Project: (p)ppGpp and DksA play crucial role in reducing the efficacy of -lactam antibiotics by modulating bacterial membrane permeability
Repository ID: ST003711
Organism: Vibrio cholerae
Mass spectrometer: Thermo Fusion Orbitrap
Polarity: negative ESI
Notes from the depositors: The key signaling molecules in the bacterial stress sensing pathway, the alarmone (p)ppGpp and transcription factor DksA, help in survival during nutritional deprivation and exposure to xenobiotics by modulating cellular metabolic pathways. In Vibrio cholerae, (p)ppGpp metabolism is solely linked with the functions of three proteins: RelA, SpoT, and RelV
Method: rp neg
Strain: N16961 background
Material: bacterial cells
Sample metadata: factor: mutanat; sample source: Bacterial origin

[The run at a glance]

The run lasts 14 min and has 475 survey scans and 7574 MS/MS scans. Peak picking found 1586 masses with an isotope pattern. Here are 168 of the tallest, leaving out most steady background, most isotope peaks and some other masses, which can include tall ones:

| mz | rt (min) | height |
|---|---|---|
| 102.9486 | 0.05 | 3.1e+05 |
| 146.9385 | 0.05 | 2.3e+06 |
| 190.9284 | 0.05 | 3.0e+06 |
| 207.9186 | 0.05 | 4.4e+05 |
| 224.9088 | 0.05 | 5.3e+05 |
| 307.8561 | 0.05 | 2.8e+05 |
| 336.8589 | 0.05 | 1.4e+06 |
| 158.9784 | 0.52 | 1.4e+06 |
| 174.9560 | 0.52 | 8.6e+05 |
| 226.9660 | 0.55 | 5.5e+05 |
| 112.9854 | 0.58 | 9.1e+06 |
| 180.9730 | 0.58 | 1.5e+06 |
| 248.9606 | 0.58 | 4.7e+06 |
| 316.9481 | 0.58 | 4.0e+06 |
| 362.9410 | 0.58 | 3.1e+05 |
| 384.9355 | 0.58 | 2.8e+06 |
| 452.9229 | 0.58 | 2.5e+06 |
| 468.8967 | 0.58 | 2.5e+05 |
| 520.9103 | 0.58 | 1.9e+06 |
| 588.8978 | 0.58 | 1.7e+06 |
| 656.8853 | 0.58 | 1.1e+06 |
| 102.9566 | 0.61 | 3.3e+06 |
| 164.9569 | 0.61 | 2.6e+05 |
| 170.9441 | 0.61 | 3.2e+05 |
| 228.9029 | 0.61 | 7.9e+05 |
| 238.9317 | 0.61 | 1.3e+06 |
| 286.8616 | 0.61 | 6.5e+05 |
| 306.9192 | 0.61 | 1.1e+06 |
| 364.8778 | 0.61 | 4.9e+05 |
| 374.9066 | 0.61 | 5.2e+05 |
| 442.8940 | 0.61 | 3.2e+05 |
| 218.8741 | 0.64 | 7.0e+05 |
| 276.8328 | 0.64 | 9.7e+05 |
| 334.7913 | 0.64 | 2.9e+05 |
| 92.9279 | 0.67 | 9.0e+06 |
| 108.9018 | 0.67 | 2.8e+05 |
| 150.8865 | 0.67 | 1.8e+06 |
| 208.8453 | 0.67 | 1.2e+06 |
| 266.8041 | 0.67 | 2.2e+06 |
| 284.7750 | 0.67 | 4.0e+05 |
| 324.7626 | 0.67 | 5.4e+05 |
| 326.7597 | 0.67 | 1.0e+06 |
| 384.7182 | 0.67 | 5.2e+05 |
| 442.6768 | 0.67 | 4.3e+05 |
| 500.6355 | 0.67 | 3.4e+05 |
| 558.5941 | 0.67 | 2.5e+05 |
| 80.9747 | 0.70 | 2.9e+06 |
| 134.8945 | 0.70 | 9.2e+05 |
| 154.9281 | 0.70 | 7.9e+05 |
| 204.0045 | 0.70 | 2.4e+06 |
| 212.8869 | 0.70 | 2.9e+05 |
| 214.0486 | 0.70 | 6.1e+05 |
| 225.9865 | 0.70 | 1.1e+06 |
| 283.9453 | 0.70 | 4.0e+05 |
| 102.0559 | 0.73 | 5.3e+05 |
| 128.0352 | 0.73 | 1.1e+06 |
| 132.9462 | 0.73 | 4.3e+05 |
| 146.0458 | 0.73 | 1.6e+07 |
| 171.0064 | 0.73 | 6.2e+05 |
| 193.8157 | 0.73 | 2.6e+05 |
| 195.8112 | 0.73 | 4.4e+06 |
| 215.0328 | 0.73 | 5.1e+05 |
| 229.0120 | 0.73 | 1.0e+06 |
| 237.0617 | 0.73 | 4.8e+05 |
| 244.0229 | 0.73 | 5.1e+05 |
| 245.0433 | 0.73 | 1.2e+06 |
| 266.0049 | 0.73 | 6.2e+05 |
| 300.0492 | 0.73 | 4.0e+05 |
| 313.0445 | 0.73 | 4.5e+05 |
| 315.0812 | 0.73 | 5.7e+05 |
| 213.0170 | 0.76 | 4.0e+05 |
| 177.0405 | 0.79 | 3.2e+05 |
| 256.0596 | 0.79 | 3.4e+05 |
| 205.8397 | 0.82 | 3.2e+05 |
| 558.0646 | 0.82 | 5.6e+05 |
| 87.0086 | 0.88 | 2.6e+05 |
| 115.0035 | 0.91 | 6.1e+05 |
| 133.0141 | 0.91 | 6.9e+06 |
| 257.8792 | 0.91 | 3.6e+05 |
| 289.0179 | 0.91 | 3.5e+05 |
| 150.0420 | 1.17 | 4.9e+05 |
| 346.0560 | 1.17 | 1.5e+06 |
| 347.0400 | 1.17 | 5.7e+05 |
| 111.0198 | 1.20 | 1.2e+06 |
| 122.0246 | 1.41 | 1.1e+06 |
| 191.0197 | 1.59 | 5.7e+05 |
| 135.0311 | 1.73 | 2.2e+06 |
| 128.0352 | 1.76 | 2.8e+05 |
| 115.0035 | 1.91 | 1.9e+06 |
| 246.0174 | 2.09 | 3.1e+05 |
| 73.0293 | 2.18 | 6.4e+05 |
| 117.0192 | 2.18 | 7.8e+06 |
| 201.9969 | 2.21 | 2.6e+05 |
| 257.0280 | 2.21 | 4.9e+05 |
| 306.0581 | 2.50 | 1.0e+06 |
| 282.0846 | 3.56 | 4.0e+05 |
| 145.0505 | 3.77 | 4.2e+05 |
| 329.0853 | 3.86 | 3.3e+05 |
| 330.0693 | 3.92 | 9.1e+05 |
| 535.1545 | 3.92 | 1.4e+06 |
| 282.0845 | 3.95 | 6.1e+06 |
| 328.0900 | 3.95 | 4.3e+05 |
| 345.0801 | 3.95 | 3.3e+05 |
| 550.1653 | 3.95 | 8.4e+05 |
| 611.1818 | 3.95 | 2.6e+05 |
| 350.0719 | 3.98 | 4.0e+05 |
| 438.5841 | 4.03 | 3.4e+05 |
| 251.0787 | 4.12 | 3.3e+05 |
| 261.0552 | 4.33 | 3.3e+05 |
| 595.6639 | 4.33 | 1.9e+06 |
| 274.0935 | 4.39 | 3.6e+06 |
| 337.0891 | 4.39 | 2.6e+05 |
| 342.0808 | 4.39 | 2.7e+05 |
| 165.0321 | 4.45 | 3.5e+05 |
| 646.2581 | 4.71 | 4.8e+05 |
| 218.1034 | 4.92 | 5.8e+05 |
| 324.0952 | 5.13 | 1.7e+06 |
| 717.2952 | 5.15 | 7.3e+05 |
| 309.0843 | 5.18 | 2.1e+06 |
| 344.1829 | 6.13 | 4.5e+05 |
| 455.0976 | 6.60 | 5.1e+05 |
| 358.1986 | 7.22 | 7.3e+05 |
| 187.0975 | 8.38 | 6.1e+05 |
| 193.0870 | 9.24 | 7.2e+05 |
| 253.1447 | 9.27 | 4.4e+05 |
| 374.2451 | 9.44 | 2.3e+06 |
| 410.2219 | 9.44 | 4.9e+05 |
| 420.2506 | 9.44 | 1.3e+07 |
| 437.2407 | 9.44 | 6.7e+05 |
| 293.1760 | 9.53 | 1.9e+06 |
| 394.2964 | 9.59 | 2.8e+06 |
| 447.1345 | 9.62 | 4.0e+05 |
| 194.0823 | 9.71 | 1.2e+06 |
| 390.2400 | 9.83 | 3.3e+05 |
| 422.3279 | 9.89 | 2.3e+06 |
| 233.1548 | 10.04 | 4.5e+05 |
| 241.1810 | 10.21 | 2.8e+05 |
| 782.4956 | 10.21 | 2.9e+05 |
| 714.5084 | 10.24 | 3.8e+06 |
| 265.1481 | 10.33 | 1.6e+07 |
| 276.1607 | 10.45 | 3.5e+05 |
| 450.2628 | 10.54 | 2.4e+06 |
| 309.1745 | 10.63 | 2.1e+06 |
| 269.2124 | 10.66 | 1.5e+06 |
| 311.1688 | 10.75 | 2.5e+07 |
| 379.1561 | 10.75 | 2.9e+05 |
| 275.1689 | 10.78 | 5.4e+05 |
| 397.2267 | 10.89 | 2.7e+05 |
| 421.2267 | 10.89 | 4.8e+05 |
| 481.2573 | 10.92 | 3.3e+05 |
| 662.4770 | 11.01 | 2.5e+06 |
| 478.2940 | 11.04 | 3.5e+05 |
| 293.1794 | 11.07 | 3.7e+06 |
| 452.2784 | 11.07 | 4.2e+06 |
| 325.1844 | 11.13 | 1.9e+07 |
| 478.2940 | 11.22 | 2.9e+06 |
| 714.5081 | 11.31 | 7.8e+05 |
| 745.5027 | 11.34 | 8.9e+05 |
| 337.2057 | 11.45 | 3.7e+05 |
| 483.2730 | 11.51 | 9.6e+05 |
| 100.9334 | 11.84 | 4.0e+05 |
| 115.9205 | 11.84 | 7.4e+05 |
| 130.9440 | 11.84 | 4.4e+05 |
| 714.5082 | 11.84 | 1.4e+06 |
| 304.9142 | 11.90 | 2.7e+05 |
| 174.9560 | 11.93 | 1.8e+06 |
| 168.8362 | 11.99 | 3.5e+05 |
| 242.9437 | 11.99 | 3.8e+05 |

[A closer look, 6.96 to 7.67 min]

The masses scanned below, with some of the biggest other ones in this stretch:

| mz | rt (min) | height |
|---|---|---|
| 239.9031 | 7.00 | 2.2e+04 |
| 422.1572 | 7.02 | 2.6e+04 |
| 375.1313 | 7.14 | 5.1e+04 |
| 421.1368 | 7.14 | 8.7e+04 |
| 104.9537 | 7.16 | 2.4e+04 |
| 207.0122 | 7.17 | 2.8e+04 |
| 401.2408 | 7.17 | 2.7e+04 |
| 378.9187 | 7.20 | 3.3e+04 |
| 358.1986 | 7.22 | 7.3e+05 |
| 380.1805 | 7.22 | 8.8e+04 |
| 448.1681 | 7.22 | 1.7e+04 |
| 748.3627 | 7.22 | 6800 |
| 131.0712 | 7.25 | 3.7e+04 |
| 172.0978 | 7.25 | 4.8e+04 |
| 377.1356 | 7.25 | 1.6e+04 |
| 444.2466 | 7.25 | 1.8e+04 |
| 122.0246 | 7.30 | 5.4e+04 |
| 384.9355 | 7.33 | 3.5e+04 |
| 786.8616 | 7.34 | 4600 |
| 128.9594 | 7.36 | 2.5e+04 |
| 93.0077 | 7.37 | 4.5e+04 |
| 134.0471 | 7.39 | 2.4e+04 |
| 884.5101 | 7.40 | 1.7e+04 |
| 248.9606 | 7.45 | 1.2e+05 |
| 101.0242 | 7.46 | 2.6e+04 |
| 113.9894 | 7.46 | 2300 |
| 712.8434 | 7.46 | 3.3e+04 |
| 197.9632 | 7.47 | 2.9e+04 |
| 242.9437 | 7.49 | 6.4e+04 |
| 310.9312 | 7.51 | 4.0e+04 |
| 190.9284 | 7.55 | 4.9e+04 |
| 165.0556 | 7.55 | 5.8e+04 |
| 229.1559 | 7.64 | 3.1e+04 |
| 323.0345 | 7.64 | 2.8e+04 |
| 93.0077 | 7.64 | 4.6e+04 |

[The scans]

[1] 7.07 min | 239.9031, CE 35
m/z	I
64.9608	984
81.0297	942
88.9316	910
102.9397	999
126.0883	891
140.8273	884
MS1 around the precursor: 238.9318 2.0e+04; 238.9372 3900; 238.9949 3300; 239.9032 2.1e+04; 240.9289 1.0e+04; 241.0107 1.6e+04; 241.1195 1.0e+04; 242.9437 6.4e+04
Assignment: Likely inorganic or metal-containing ion. Estimated probability 0.65.

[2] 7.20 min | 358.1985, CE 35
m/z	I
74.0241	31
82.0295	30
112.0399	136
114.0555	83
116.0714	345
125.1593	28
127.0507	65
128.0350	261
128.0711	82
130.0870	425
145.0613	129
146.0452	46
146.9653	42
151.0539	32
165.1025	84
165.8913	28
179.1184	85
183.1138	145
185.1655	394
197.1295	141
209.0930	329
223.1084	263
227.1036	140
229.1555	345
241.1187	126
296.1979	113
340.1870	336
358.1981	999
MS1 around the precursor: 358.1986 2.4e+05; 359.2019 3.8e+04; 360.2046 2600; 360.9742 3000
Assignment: Ion C16H28N3O6-, likely [M-H]- of C16H29N3O6; structure open. Estimated probability 0.98.
Ranked candidates for C16H29N3O6 [M-H]-:
  10% Glu-Val-Ile, CCC(C)C(NC(=O)C(NC(=O)C(N)CCC(=O)O)C(C)C)C(=O)O
  10% Glu-Val-Leu, CC(C)CC(NC(=O)C(NC(=O)C(N)CCC(=O)O)C(C)C)C(=O)O
  80% something else
Peaks:
  358.1981 C16H28N3O6- precursor
  340.1870 C16H26N3O5- (loss of H2O)
  296.1979 C15H26N3O3- (loss of CH2O3)
  241.1187 C11H17N2O4-
  229.1555 C11H21N2O3-
  227.1036 C10H15N2O4-
  223.1084 C11H15N2O3-
  209.0930 C10H13N2O3-
  197.1295 C10H17N2O2-
  185.1655 C10H21N2O-
  183.1138 C9H15N2O2-
  179.1184 C10H15N2O-
  165.1025 C9H13N2O-
  146.0452 C5H8NO4-
  145.0613 C5H9N2O3-
  130.0870 C6H12NO2-
  128.0711 C6H10NO2-
  128.0350 C5H6NO3-
  127.0507 C5H7N2O2-
  116.0714 C5H10NO2-
  114.0555 C5H8NO2-
  112.0399 C5H6NO2-
  82.0295 C4H4NO-
  74.0241 C2H4NO2-

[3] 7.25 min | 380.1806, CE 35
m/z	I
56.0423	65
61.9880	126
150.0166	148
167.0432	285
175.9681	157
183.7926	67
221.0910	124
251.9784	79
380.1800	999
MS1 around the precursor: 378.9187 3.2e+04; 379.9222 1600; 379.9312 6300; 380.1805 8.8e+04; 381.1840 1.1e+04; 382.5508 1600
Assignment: Appears at about the same time as scan 2, and together they fit one molecule, C16H29N3O6, as [M-H]- there and [M+Na-2H]- here. The ion is then C16H27N3NaO6-.
Peaks:
  380.1800 C16H27N3NaO6- precursor
  221.0910 C9H14N2NaO3-
  167.0432 C5H8N2NaO3-
  150.0166 C5H5NNaO3-

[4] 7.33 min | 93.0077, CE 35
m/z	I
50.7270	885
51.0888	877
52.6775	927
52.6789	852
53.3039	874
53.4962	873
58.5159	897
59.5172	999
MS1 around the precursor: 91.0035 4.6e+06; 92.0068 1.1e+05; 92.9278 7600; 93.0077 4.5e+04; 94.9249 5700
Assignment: Likely inorganic or metal-containing ion. This scan alone may not settle the call. Estimated probability 0.78.

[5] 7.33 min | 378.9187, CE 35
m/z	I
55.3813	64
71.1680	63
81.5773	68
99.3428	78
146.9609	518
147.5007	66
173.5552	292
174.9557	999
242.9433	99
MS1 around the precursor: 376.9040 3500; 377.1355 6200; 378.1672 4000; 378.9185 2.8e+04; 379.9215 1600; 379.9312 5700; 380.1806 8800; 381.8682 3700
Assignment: Likely inorganic or metal-containing ion. Estimated probability 0.80.

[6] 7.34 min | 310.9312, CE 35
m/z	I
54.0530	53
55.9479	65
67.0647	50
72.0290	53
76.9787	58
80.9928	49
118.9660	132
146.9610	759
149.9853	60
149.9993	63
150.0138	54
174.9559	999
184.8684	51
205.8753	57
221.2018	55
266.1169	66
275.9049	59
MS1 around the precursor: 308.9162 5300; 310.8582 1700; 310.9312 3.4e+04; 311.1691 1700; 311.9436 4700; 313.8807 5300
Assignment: Likely inorganic or metal-containing ion. Estimated probability 0.80.

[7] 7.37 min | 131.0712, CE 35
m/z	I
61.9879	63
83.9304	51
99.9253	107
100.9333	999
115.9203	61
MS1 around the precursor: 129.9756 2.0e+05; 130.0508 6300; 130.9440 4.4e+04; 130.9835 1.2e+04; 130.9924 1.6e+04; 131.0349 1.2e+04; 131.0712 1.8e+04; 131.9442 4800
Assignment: Likely inorganic or metal-containing ion. Estimated probability 0.80. The spectrum may be mixed.

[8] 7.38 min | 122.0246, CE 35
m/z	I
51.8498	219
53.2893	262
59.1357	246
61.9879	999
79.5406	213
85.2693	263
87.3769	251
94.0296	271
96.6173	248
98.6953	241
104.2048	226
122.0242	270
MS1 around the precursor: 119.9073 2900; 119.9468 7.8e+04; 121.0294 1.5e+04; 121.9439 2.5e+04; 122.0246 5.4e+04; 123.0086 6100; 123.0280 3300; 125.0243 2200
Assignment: Best ion formula, uncertain: C6H4NO2-. Much of the strong signal is not assigned to this ion.

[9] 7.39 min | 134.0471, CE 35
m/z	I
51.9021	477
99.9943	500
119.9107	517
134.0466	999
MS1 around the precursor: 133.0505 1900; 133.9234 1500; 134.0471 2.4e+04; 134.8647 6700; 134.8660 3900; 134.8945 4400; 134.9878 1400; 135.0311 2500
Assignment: Best ion formula, uncertain: C5H4N5-. This scan alone may not settle the call. Much of the strong signal is not assigned to this ion.

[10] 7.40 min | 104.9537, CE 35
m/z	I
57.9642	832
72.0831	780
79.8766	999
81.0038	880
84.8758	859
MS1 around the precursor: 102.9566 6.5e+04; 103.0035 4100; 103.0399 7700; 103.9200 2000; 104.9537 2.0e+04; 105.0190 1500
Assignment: Likely inorganic or metal-containing ion. Estimated probability 0.65.

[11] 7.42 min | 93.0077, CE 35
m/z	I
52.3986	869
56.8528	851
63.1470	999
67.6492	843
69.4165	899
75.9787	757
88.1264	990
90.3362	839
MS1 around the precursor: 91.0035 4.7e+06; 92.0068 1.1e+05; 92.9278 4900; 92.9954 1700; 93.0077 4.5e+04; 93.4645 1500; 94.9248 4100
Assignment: Likely inorganic or metal-containing ion. This scan alone may not settle the call. Estimated probability 0.78.

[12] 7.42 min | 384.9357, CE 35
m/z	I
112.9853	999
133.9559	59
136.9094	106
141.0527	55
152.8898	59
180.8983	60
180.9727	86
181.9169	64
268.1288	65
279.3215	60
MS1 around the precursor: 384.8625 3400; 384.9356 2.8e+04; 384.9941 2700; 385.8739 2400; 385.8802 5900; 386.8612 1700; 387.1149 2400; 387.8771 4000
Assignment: Probably not a sample metabolite as such: salt cluster ion, C6O6F9Na2-. Estimated probability 0.94.

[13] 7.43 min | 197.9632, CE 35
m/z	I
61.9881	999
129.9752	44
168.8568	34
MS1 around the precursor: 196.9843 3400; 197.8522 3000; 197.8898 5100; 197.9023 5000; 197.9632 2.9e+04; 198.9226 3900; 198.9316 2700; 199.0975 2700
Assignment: Tentative formulas, best first: C4H5ClNO4S-, score 0.35.

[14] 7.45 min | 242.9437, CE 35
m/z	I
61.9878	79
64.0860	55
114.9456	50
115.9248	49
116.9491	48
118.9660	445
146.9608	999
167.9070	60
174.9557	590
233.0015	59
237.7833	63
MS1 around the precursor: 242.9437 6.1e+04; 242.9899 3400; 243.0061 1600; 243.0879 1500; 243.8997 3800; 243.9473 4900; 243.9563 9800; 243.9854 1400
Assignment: Likely inorganic or metal-containing ion. Estimated probability 0.80.

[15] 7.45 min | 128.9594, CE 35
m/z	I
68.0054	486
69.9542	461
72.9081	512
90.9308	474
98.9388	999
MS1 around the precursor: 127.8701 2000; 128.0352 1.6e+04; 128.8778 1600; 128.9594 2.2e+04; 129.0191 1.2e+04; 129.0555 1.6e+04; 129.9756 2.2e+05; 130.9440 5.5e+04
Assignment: Likely inorganic or metal-containing ion. Estimated probability 0.65. The spectrum may be mixed.

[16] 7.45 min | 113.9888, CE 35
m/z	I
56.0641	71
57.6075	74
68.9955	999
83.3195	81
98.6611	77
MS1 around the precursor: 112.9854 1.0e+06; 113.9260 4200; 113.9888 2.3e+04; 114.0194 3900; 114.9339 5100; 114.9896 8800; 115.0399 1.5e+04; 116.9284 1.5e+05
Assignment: Likely Trifluoroacetic acid, O=C(O)C(F)(F)F (C2HF3O2, [M-H]-). What was isolated is the M+1 isotope of that ion. Estimated probability 0.72.

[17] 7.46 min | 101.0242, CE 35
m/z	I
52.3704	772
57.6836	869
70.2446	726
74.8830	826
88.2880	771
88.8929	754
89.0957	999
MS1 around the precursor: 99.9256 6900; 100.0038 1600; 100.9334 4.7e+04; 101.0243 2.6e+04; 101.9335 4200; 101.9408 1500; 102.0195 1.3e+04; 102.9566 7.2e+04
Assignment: The ion is C4H5O3-. This scan alone may not settle the call. Much of the strong signal is not assigned to this ion. The spectrum may be mixed.

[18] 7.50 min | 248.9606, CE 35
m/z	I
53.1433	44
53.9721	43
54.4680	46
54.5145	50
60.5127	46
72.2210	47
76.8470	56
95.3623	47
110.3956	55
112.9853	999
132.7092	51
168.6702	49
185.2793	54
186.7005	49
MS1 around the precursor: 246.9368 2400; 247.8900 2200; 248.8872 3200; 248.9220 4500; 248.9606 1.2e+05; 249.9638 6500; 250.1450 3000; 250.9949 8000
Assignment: Likely inorganic or metal-containing ion. This scan alone may not settle the call. Estimated probability 0.78.

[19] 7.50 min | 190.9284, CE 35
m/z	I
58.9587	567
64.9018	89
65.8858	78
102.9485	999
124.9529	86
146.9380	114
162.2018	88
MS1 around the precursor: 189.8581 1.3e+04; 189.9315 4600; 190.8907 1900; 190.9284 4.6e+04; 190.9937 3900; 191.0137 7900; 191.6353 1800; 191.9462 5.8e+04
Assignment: Likely inorganic or metal-containing ion. Estimated probability 0.80.

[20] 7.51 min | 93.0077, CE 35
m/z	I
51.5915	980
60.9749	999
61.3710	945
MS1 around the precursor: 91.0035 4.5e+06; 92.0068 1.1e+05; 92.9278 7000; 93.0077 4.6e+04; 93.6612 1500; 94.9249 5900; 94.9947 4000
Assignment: Likely inorganic or metal-containing ion. This scan alone may not settle the call. Estimated probability 0.78.

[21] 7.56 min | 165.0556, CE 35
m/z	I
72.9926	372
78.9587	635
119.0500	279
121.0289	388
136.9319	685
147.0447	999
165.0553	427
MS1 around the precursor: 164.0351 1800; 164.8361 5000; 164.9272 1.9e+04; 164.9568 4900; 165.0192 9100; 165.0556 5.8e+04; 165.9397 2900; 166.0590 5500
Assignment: The ion is C9H9O3-. Estimated probability 1.00.
Peaks:
  165.0553 C9H9O3- precursor
  147.0447 C9H7O2- (loss of H2O)
  121.0289 C7H5O2- (loss of C2H4O)
  119.0500 C8H7O- (loss of CH2O2)
  72.9926 C2HO3- (loss of C7H8)

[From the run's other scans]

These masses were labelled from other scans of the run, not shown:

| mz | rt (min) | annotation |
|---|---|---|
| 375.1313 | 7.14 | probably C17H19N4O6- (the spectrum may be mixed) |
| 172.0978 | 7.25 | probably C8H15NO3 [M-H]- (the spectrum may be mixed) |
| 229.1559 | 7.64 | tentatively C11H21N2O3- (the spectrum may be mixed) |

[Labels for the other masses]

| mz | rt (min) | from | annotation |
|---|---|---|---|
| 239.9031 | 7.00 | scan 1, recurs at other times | probably an inorganic or metal-containing ion (perhaps background, or a peak's tail) |
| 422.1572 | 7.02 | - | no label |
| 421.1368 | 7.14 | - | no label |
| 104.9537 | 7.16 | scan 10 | probably an inorganic or metal-containing ion |
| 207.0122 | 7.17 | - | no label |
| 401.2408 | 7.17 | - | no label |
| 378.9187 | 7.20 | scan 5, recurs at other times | probably an inorganic or metal-containing ion (perhaps background, or a peak's tail) |
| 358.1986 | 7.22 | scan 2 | probably C16H29N3O6 [M-H]- |
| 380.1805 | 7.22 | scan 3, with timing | probably [M+Na-2H]- of the molecule that gives 358.1986 (C16H29N3O6) |
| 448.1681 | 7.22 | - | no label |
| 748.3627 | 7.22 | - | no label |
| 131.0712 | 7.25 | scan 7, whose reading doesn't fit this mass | no label |
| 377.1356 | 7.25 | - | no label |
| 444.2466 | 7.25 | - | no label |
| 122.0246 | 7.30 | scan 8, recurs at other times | tentatively C6H4NO2- (the spectrum may be mixed) (perhaps background, or a peak's tail) |
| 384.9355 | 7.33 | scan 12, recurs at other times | probably a salt cluster ion (perhaps background, or a peak's tail) |
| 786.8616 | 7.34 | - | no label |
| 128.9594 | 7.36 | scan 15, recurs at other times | probably an inorganic or metal-containing ion (perhaps background, or a peak's tail) |
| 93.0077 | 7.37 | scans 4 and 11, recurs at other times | probably an inorganic or metal-containing ion (perhaps background, or a peak's tail) |
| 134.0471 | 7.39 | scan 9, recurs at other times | tentatively C5H4N5- (the spectrum may be mixed) (perhaps background, or a peak's tail) |
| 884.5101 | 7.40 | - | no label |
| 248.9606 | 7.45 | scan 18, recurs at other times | probably an inorganic or metal-containing ion (perhaps background, or a peak's tail) |
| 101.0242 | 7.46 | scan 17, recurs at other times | probably C4H5O3- (the spectrum may be mixed) (perhaps background, or a peak's tail) |
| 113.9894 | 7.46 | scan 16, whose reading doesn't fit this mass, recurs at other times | no label (perhaps background, or a peak's tail) |
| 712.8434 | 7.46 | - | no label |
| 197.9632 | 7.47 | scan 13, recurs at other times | no label (perhaps background, or a peak's tail) |
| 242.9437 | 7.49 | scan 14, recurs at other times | probably an inorganic or metal-containing ion (perhaps background, or a peak's tail) |
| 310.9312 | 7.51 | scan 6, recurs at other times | probably an inorganic or metal-containing ion (perhaps background, or a peak's tail) |
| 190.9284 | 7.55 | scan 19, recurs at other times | probably an inorganic or metal-containing ion (perhaps background, or a peak's tail) |
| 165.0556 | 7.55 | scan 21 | C9H9O3- |
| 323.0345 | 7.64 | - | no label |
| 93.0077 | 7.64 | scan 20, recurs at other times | probably an inorganic or metal-containing ion (perhaps background, or a peak's tail) |

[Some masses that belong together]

- At 7.22 min, 2 masses probably come from one molecule, C16H29N3O6: 358.1986 [M-H]- and 380.1805 [M+Na-2H]-.